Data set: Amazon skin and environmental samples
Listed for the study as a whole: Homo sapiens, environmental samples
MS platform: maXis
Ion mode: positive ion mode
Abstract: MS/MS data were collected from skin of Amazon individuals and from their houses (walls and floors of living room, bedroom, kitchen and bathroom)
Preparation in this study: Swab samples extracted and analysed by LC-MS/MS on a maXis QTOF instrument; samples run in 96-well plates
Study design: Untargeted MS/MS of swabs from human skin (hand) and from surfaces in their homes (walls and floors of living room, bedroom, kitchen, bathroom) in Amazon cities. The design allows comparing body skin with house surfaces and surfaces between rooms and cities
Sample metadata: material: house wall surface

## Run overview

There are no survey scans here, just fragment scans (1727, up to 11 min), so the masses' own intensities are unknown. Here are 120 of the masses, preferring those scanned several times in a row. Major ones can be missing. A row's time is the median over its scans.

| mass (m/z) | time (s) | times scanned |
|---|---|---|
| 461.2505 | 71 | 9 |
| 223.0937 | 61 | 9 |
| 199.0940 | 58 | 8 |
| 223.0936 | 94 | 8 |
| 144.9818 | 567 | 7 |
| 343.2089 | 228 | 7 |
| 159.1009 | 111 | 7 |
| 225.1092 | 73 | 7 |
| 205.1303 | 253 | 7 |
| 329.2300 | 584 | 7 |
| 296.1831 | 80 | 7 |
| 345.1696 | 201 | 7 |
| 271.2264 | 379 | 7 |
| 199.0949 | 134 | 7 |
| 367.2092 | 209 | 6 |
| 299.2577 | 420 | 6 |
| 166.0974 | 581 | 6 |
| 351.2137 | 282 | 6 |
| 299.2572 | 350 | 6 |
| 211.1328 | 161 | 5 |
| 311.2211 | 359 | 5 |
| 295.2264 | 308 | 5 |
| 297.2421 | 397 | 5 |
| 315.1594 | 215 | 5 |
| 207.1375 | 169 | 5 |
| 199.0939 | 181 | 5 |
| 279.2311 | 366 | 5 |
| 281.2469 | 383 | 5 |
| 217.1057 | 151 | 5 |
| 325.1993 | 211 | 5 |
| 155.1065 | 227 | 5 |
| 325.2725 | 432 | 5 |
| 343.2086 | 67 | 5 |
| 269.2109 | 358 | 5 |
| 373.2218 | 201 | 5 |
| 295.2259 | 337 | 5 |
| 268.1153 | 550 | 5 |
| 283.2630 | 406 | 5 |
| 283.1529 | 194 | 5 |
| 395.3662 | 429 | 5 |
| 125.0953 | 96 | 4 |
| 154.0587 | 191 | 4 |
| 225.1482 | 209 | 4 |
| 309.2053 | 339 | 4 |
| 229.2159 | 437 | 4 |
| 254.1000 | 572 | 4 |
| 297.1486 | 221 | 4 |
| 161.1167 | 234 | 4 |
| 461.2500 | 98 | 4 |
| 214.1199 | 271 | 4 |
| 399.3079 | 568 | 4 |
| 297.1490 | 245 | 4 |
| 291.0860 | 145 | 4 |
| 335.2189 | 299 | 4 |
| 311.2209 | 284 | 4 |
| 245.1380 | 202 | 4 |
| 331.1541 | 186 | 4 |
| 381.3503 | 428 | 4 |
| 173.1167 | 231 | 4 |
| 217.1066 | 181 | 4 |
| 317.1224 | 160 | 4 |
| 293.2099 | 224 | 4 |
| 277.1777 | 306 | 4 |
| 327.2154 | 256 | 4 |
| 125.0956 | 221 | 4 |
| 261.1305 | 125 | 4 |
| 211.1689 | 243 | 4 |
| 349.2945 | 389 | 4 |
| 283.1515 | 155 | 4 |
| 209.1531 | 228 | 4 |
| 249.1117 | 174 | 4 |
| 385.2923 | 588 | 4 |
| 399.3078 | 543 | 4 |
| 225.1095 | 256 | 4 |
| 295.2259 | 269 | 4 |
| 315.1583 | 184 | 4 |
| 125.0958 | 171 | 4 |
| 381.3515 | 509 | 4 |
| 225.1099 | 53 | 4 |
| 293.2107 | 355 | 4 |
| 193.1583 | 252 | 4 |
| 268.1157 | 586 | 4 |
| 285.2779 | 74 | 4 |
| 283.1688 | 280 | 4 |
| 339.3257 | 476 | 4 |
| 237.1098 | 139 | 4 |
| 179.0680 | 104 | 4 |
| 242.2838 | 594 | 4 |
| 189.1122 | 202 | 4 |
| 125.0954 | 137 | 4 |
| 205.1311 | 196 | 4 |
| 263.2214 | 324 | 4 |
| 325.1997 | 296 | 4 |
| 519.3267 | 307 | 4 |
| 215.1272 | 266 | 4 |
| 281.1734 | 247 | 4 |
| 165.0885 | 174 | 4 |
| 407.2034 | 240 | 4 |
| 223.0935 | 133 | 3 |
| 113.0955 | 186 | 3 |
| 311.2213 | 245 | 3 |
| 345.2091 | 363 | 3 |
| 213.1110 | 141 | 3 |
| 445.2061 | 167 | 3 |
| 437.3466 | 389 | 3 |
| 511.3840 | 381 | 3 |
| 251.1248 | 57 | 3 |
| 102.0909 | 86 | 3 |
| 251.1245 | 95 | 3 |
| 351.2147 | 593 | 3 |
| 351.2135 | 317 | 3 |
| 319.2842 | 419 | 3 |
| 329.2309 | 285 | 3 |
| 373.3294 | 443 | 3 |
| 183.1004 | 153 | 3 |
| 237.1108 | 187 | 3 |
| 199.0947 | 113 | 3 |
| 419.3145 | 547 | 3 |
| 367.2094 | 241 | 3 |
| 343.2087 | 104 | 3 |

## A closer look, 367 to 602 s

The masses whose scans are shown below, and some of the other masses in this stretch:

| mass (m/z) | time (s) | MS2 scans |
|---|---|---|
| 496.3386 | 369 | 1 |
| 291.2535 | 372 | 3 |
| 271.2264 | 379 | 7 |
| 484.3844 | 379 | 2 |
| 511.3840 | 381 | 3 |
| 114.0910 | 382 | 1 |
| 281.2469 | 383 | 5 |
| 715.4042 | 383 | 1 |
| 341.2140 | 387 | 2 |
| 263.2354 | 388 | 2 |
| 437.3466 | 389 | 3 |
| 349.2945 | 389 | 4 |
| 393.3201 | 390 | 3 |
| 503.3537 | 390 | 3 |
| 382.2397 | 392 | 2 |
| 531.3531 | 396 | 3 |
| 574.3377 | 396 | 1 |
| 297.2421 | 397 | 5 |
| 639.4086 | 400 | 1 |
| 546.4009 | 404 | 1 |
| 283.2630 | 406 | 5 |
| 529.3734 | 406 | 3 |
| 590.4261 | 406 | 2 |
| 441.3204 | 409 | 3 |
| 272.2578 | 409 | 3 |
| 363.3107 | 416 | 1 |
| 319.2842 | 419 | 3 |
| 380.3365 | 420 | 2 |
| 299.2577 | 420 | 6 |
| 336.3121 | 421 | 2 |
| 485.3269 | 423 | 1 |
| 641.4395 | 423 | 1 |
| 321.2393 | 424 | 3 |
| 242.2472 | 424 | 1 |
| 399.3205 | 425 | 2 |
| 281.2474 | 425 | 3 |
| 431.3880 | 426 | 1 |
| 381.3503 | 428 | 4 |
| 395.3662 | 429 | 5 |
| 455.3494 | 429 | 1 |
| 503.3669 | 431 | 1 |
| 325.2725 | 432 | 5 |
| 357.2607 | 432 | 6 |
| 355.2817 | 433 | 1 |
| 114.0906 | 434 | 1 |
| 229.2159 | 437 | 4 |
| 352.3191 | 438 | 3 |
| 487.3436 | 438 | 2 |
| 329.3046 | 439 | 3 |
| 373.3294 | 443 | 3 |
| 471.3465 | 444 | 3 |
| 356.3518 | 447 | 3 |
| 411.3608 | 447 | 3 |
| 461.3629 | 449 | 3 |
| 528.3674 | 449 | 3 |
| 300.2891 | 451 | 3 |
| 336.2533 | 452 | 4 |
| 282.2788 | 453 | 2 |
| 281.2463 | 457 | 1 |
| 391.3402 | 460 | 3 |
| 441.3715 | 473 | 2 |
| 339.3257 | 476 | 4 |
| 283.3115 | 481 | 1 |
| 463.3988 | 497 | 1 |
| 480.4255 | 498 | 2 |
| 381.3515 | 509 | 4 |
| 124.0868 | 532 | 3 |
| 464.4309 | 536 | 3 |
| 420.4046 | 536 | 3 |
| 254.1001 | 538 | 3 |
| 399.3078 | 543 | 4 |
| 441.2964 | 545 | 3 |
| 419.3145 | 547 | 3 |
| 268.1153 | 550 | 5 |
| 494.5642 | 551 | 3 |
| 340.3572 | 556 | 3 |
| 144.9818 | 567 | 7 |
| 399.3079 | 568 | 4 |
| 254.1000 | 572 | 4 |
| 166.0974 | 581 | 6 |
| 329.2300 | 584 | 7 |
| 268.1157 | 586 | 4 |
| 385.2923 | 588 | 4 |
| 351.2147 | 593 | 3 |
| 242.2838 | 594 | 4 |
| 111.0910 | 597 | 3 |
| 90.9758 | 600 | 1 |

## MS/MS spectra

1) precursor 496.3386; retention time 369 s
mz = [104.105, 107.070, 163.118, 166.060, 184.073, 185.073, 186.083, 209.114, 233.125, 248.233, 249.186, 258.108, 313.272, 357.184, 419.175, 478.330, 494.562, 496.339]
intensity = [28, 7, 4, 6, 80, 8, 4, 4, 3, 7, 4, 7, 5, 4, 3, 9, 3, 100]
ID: The ion is C24H51NO7P+. Confidence 0.99.
Assigned peaks:
  107.070: C4H11O3+
  184.073: C5H15NO4P+
  249.186: C16H25O2+
  313.272: C19H37O3+
  478.330: C24H49NO6P+ (loss of H2O)
  496.339: C24H51NO7P+ (precursor)

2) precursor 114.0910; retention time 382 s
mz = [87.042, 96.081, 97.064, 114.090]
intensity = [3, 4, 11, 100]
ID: The ion is C6H12NO+. Confidence 0.97.
Chance of each structure:
  Caprolactam, OC1=NCCCCC1 as [M+H]+, p=0.10
  Aminocaproic acid, NCCCCCC(=O)O as [M+H-H2O]+, p=0.04
  cyclopentanecarboxamide, NC(=O)C1CCCC1 as [M+H]+, p=0.03
  not listed, p=0.83
Assigned peaks:
  96.081: C6H10N+ (loss of H2O)
  97.064: C6H9O+ (loss of NH3)
  114.090: C6H12NO+ (precursor)

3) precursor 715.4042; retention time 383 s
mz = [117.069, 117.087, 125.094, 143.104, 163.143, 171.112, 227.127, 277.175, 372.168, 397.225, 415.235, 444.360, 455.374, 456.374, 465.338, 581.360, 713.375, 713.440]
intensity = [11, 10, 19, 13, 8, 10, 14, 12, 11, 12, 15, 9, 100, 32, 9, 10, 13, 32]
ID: Best ion formula, uncertain: C38H60NaO11+. Confidence 0.54.
Chance of each structure for C38H60O11 [M+Na]+:
  CC(=O)OC1CC2(C)C3=C(CCC2C(C)(C)C1OC1OC(CO)C(O)C(O)C1O)C1(C)CC(=O)C(C)(C(C)C(C)C)C(C(=O)O)C1(C)CC3, p=0.10
  not listed, p=0.90
Assigned peaks:
  125.094: C6H14NaO+
  415.235: C21H35O8+
  455.374: C27H51O5+
  465.338: C31H45O3+

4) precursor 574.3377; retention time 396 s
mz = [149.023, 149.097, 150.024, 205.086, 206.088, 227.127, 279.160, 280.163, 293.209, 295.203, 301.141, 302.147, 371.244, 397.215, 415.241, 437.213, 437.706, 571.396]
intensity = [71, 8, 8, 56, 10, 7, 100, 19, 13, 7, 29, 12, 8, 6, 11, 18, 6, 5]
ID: [2M+NH4]+ of C16H22O4; a weak lead is Butyl isobutyl phthalate, CCCCOC(=O)c1ccccc1C(=O)OCC(C)C or something close to it. Another ion of the same compound would help confirm this. Confidence 0.51.
Assigned peaks:
  149.023: C8H5O3+
  149.097: C10H13O+
  205.086: C12H13O3+
  227.127: C12H19O4+
  279.160: C16H23O4+
  371.244: C20H35O6+

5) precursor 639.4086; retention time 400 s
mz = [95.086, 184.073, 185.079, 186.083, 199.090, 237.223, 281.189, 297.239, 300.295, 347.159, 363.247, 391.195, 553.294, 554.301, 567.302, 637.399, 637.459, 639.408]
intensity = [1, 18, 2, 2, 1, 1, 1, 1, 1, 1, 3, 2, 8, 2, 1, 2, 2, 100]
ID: By mass alone: 95.086 C7H11+.

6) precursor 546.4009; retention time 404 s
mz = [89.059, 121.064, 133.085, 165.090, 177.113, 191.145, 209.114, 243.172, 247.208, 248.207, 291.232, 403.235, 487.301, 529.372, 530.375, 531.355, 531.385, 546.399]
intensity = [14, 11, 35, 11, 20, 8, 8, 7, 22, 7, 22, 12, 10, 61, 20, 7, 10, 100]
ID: Likely formula C29H52O8 ([M+NH4]+, ion C29H56NO8+). Confidence 0.74.
Chance of each structure for C29H52O8 [M+NH4]+:
  CCCCCCCCCc1ccc(OCCOCCOCCOCCOCCOCCOCCO)cc1, p=0.45
  not listed, p=0.55
Assigned peaks:
  121.064: C8H9O+
  165.090: C10H13O2+
  291.232: C19H31O2+
  529.372: C29H53O8+ (loss of NH3)
  546.399: C29H56NO8+ (precursor)

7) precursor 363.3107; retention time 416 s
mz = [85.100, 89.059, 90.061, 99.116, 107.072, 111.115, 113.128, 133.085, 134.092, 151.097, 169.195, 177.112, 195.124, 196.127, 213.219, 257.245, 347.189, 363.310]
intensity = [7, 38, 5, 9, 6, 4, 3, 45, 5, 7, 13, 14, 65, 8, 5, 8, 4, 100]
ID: The ion is C20H43O5+. Possibly formed in the source. Confidence 1.00.
Assigned peaks:
  85.100: C6H13+
  151.097: C6H15O4+
  169.195: C12H25+
  195.124: C8H19O5+
  363.310: C20H43O5+ (precursor)

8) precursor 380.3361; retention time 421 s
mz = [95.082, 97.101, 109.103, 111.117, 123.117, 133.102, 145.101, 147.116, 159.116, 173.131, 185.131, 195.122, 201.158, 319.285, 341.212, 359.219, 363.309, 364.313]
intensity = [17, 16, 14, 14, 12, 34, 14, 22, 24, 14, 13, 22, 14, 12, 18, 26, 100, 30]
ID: [M+NH4]+ of C20H42O5; a weak lead is 3,6,9,12-Tetraoxatetracosan-1-ol, CCCCCCCCCCCCOCCOCCOCCOCCO or something close to it. This scan alone may not settle the call. Confidence 0.69.
Assigned peaks:
  97.101: C7H13+
  111.117: C8H15+
  123.117: C9H15+
  133.102: C10H13+
  145.101: C11H13+
  159.116: C12H15+
  195.122: C8H19O5+
  319.285: C18H39O4+ (loss of C2H7NO)
  363.309: C20H43O5+ (loss of NH3)

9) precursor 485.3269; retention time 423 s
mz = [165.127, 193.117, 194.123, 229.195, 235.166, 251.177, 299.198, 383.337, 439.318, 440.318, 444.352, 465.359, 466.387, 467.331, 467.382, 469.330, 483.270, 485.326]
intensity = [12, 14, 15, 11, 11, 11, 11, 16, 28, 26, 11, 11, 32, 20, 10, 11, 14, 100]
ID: Best ion formula, uncertain: C30H45O5+.

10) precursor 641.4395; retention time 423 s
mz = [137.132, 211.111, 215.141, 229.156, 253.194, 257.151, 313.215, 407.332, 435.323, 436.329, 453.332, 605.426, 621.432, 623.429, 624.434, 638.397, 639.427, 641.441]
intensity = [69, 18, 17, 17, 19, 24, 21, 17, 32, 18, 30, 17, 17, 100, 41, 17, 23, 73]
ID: Mass differences fit H2O to 623.429, HF to 621.432. By mass alone: 137.132 C10H17+.

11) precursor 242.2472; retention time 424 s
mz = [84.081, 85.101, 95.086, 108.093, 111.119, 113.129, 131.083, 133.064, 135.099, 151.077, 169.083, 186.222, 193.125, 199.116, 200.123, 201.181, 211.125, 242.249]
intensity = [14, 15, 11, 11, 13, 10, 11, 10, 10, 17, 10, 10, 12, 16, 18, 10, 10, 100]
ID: Best ion formula, uncertain: C15H32NO+. This scan alone may not settle the call.

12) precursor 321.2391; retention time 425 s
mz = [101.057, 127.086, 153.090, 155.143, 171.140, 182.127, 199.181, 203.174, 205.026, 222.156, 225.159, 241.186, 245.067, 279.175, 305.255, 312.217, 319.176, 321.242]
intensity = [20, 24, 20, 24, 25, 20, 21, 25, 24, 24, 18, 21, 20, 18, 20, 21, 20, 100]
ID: Best ion formula, uncertain: C18H34NaO3+. Another ion of the same compound would help confirm this. Much of the strong signal is not assigned to this ion.

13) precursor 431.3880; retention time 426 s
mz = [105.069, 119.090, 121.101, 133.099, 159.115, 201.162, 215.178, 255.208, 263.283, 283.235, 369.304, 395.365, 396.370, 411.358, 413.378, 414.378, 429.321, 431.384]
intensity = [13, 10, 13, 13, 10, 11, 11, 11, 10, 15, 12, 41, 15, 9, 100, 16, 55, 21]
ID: The ion is C29H51O2+.

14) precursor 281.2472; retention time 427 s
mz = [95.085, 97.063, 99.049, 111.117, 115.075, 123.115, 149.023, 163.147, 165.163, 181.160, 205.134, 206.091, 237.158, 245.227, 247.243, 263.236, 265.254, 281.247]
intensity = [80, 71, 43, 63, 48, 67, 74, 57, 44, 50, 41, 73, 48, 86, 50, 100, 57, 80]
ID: The ion is C18H33O2+.

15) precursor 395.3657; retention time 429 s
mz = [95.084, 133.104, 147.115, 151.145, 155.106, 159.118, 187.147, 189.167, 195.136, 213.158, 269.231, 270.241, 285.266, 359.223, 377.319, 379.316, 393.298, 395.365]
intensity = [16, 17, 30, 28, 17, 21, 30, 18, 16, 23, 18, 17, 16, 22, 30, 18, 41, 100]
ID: Best ion formula, uncertain: C29H47+. This scan alone may not settle the call. Much of the strong signal is not assigned to this ion.

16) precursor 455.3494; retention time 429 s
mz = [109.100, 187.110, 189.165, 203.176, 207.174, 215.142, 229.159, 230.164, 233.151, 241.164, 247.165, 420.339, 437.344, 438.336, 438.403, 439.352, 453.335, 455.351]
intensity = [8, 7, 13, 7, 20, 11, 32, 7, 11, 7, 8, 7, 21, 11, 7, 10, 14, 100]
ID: The ion is C30H47O3+. This scan alone may not settle the call.

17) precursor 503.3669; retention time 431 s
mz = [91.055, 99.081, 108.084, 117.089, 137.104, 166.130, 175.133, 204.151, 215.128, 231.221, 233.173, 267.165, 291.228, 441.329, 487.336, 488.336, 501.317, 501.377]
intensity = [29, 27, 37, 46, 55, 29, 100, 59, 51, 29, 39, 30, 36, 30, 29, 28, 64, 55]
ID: By mass alone: 99.081 C6H11O+, 91.055 C7H7+. Often a marker: 91.055 (benzyl or tropylium); isomers are possible.

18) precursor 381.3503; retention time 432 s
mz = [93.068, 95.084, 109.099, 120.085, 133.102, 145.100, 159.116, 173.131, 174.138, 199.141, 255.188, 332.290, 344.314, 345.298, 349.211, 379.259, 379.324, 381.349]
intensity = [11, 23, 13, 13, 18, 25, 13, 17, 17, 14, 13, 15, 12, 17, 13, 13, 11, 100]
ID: Best ion formula, uncertain: C28H45+. This scan alone may not settle the call. Much of the strong signal is not assigned to this ion.

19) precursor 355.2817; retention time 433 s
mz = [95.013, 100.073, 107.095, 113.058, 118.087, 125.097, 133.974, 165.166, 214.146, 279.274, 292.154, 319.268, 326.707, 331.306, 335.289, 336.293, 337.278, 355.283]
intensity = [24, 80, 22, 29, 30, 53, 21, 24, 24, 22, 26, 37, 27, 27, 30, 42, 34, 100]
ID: By mass alone: 125.097 C8H13O+, 95.013 C5H3O2+.

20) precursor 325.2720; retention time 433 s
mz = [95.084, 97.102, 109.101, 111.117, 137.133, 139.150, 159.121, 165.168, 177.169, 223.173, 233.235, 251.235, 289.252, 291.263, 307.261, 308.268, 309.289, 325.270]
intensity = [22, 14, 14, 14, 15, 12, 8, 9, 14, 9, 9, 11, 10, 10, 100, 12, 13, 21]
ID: The ion is C20H37O3+. This scan alone may not settle the call.

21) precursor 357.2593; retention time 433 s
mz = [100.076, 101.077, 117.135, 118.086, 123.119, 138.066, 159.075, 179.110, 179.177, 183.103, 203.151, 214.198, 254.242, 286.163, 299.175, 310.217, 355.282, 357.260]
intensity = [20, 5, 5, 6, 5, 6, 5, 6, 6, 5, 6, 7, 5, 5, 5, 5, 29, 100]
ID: By mass alone: 118.086 C5H12NO2+, 100.076 C5H10NO+.

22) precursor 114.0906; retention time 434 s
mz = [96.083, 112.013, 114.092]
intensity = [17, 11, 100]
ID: The ion is C6H12NO+.

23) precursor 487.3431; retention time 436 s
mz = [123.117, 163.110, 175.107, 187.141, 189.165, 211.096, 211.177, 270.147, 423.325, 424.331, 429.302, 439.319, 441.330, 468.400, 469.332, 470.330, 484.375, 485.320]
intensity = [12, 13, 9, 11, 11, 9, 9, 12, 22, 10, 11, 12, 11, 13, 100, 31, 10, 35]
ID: The ion is C30H47O5+. Confidence 0.98.
Chance of each structure for C30H46O5 [M+H]+:
  Quillaic acid, CC1(C)CCC2(C(=O)O)C(O)CC3(C)C(=CCC4C5(C)CCC(O)C(C)(C=O)C5CCC43C)C2C1, p=0.13
  CC1CCC2(C(=O)O)CCC3(C)C(=CCC4C5(C)CC(=O)C(O)C(C)(CO)C5CCC43C)C2C1C, p=0.06
  actinidic acid, C=C1CCC2(C(=O)O)CCC3(C)C(=CCC4C5(C)CC(O)C(O)C(C)(CO)C5CCC43C)C2C1C, p=0.05
  not listed, p=0.76
Assigned peaks:
  123.117: C9H15+
  189.165: C14H21+
  211.096: C11H15O4+
  270.147: C14H22O5+•
  423.325: C29H43O2+ (loss of CH2O2 + H2O)
  429.302: C27H41O4+ (loss of C3H6O)
  439.319: C29H43O3+ (loss of CH4O2)
  469.332: C30H45O4+ (loss of H2O)

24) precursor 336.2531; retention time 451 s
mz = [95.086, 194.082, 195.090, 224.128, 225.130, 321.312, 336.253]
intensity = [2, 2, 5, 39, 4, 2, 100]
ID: The ion is C20H34NO3+. Confidence 0.96.
Assigned peaks:
  95.086: C7H11+
  194.082: C10H12NO3+
  195.090: C10H13NO3+•
  224.128: C12H18NO3+
  336.253: C20H34NO3+ (precursor)

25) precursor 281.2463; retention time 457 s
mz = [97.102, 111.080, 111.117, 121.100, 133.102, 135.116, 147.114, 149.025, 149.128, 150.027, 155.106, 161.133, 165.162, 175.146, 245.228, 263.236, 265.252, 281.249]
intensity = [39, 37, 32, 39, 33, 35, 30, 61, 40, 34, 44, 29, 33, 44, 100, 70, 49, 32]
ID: Best ion formula, uncertain: C18H33O2+. Much of the strong signal is not assigned to this ion.

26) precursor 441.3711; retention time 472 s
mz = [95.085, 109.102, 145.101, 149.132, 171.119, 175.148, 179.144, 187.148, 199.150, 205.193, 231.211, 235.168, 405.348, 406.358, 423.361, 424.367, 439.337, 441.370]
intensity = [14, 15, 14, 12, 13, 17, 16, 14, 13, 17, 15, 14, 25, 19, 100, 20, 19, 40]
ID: Likely formula C30H48O2 ([M+H]+, ion C30H49O2+). Confidence 0.94.
Assigned peaks:
  95.085: C7H11+
  109.102: C8H13+
  145.101: C11H13+
  149.132: C11H17+
  175.148: C13H19+
  179.144: C12H19O+
  187.148: C14H19+
  231.211: C17H27+
  235.168: C15H23O2+
  406.358: C30H46+•
  423.361: C30H47O+ (loss of H2O)
  441.370: C30H49O2+ (precursor)

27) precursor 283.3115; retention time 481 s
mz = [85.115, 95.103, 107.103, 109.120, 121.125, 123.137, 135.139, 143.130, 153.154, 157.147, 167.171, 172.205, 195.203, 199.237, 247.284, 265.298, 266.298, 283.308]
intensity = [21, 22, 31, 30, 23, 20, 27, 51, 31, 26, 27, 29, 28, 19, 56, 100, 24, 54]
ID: By mass alone: 172.205 C11H26N+.

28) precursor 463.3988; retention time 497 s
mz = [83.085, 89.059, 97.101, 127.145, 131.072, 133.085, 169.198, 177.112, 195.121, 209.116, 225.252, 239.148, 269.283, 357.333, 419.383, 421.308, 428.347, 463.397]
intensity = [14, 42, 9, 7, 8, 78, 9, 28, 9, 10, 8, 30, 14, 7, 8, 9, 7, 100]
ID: Likely formula C26H54O6 ([M+H]+, ion C26H55O6+). Confidence 0.99.
Assigned peaks:
  83.085: C6H11+
  97.101: C7H13+
  239.148: C10H23O6+
  269.283: C18H37O+
  463.397: C26H55O6+ (precursor)

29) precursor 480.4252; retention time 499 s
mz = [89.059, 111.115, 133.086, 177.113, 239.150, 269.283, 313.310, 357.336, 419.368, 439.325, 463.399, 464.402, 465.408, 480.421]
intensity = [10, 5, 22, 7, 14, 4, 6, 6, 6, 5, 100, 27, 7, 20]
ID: Comes out with scan 28, and together they fit one molecule, C26H54O6, as [M+H]+ there and [M+NH4]+ here. So this ion is probably C26H58NO6+.
Chance of each structure for C26H54O6 [M+NH4]+:
  2-[2-[2-[2-(2-hexadecoxyethoxy)ethoxy]ethoxy]ethoxy]ethanol, CCCCCCCCCCCCCCCCOCCOCCOCCOCCOCCO, p=0.46
  not listed, p=0.54
Assigned peaks:
  239.150: C10H23O6+
  463.399: C26H55O6+ (loss of NH3)
  480.421: C26H58NO6+ (precursor)

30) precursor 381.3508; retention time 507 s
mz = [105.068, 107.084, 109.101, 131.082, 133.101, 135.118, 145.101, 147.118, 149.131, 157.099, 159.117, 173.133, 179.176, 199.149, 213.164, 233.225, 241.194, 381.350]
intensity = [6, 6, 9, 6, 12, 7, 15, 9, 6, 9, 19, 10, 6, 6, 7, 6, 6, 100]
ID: The ion is C28H45+. Confidence 0.97. Likely class: Steroids and steroid derivatives.
Assigned peaks:
  109.101: C8H13+
  133.101: C10H13+
  135.118: C10H15+
  145.101: C11H13+
  159.117: C12H15+
  173.133: C13H17+
  199.149: C15H19+
  213.164: C16H21+
  241.194: C18H25+
  381.350: C28H45+ (precursor)

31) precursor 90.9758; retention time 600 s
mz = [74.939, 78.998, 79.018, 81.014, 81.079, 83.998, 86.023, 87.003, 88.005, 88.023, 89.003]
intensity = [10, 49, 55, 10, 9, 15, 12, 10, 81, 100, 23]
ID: Unassigned.

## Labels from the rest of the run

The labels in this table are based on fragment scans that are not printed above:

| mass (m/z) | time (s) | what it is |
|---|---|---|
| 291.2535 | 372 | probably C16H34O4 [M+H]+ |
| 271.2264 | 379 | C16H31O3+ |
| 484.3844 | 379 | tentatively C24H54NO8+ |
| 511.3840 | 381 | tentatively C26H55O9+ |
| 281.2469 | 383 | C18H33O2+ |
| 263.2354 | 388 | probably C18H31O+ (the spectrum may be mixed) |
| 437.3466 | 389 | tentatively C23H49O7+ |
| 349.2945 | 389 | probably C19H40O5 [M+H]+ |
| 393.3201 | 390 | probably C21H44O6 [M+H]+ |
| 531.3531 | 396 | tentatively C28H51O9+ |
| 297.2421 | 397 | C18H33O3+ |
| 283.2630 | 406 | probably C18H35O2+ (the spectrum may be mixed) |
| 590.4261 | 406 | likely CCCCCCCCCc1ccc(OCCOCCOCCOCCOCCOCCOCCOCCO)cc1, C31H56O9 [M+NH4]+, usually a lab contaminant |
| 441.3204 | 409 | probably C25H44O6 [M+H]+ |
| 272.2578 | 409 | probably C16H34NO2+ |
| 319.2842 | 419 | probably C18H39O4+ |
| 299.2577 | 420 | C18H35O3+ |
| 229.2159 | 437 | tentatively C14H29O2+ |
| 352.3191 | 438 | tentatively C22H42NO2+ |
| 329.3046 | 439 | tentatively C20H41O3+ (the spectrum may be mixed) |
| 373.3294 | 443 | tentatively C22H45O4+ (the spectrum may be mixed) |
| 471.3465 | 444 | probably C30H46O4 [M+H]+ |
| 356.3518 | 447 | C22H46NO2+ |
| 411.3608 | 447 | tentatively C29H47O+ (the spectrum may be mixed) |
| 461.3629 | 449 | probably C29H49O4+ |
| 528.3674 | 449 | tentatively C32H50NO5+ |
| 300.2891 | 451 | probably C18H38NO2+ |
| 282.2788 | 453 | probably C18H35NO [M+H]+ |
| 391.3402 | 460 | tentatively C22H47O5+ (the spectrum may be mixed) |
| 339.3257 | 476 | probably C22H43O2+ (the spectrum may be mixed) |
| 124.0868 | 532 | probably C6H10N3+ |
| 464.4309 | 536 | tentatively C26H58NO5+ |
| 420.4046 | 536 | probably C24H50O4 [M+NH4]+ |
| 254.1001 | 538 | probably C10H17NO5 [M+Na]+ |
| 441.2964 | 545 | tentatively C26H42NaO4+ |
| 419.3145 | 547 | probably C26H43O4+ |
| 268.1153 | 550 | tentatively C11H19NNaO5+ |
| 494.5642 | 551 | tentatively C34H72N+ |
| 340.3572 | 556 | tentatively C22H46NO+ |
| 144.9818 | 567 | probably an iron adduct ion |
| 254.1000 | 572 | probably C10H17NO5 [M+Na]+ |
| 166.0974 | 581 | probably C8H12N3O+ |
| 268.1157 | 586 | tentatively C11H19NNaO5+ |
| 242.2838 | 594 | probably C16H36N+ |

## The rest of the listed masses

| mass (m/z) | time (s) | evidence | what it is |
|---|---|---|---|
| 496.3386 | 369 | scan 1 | C24H51NO7P+ |
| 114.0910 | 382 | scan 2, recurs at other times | C6H12NO+ (perhaps background, or a peak's tail) |
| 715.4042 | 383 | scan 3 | tentatively C38H60NaO11+ |
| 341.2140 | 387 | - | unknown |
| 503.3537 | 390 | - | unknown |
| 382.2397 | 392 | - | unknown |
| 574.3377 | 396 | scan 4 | tentatively Butyl isobutyl phthalate or an isomer, C16H22O4 [2M+NH4]+, usually a lab contaminant |
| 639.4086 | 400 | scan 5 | unknown |
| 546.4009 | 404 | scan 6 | probably C29H52O8 [M+NH4]+ |
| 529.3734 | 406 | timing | probably [M+H]+ of the molecule that gives 546.4009 (C29H52O8) |
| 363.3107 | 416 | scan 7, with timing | probably [M+H]+ of the molecule that gives 380.3365 (tentatively 3,6,9,12-Tetraoxatetracosan-1-ol or an isomer), usually a lab contaminant |
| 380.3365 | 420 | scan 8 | tentatively 3,6,9,12-Tetraoxatetracosan-1-ol or an isomer, C20H42O5 [M+NH4]+, usually a lab contaminant |
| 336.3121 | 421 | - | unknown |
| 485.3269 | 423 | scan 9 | tentatively C30H45O5+ |
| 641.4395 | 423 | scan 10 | unknown |
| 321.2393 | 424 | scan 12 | tentatively C18H34NaO3+ (the spectrum may be mixed) |
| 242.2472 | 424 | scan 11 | tentatively C15H32NO+ |
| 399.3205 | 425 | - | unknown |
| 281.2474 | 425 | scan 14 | probably C18H33O2+ |
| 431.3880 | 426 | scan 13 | probably C29H51O2+ |
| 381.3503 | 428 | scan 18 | tentatively C28H45+ (the spectrum may be mixed) |
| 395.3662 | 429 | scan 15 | tentatively C29H47+ (the spectrum may be mixed) |
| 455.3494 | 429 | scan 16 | probably C30H47O3+ |
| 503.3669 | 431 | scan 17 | unknown |
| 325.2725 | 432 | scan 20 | probably C20H37O3+ |
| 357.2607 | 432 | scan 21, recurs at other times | unknown (perhaps background, or a peak's tail) |
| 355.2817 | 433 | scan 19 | unknown |
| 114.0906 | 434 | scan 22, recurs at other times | probably C6H12NO+ (perhaps background, or a peak's tail) |
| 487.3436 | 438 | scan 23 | C30H47O5+ |
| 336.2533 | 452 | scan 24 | C20H34NO3+ |
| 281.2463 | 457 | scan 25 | tentatively C18H33O2+ (the spectrum may be mixed) |
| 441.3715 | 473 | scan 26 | probably C30H48O2 [M+H]+ |
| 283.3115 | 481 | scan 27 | unknown |
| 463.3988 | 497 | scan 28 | probably C26H54O6 [M+H]+ |
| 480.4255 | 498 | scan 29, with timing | probably [M+NH4]+ of the molecule that gives 463.3988 (C26H54O6) |
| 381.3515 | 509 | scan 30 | C28H45+ |
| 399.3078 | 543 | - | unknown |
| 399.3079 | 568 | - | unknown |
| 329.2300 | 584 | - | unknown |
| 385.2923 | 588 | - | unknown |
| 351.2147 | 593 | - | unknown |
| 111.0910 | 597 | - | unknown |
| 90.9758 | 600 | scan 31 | unknown |

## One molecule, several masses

- At 404 s, 2 masses probably come from one molecule, C29H52O8: 546.4009 [M+NH4]+ and 529.3734 [M+H]+.
- At 420 s, 2 masses probably come from one molecule, tentatively 3,6,9,12-Tetraoxatetracosan-1-ol or an isomer (C20H42O5), usually a lab contaminant: 380.3365 [M+NH4]+ and 363.3107 [M+H]+.
- At 497 s, 2 masses probably come from one molecule, C26H54O6: 463.3988 [M+H]+ and 480.4255 [M+NH4]+.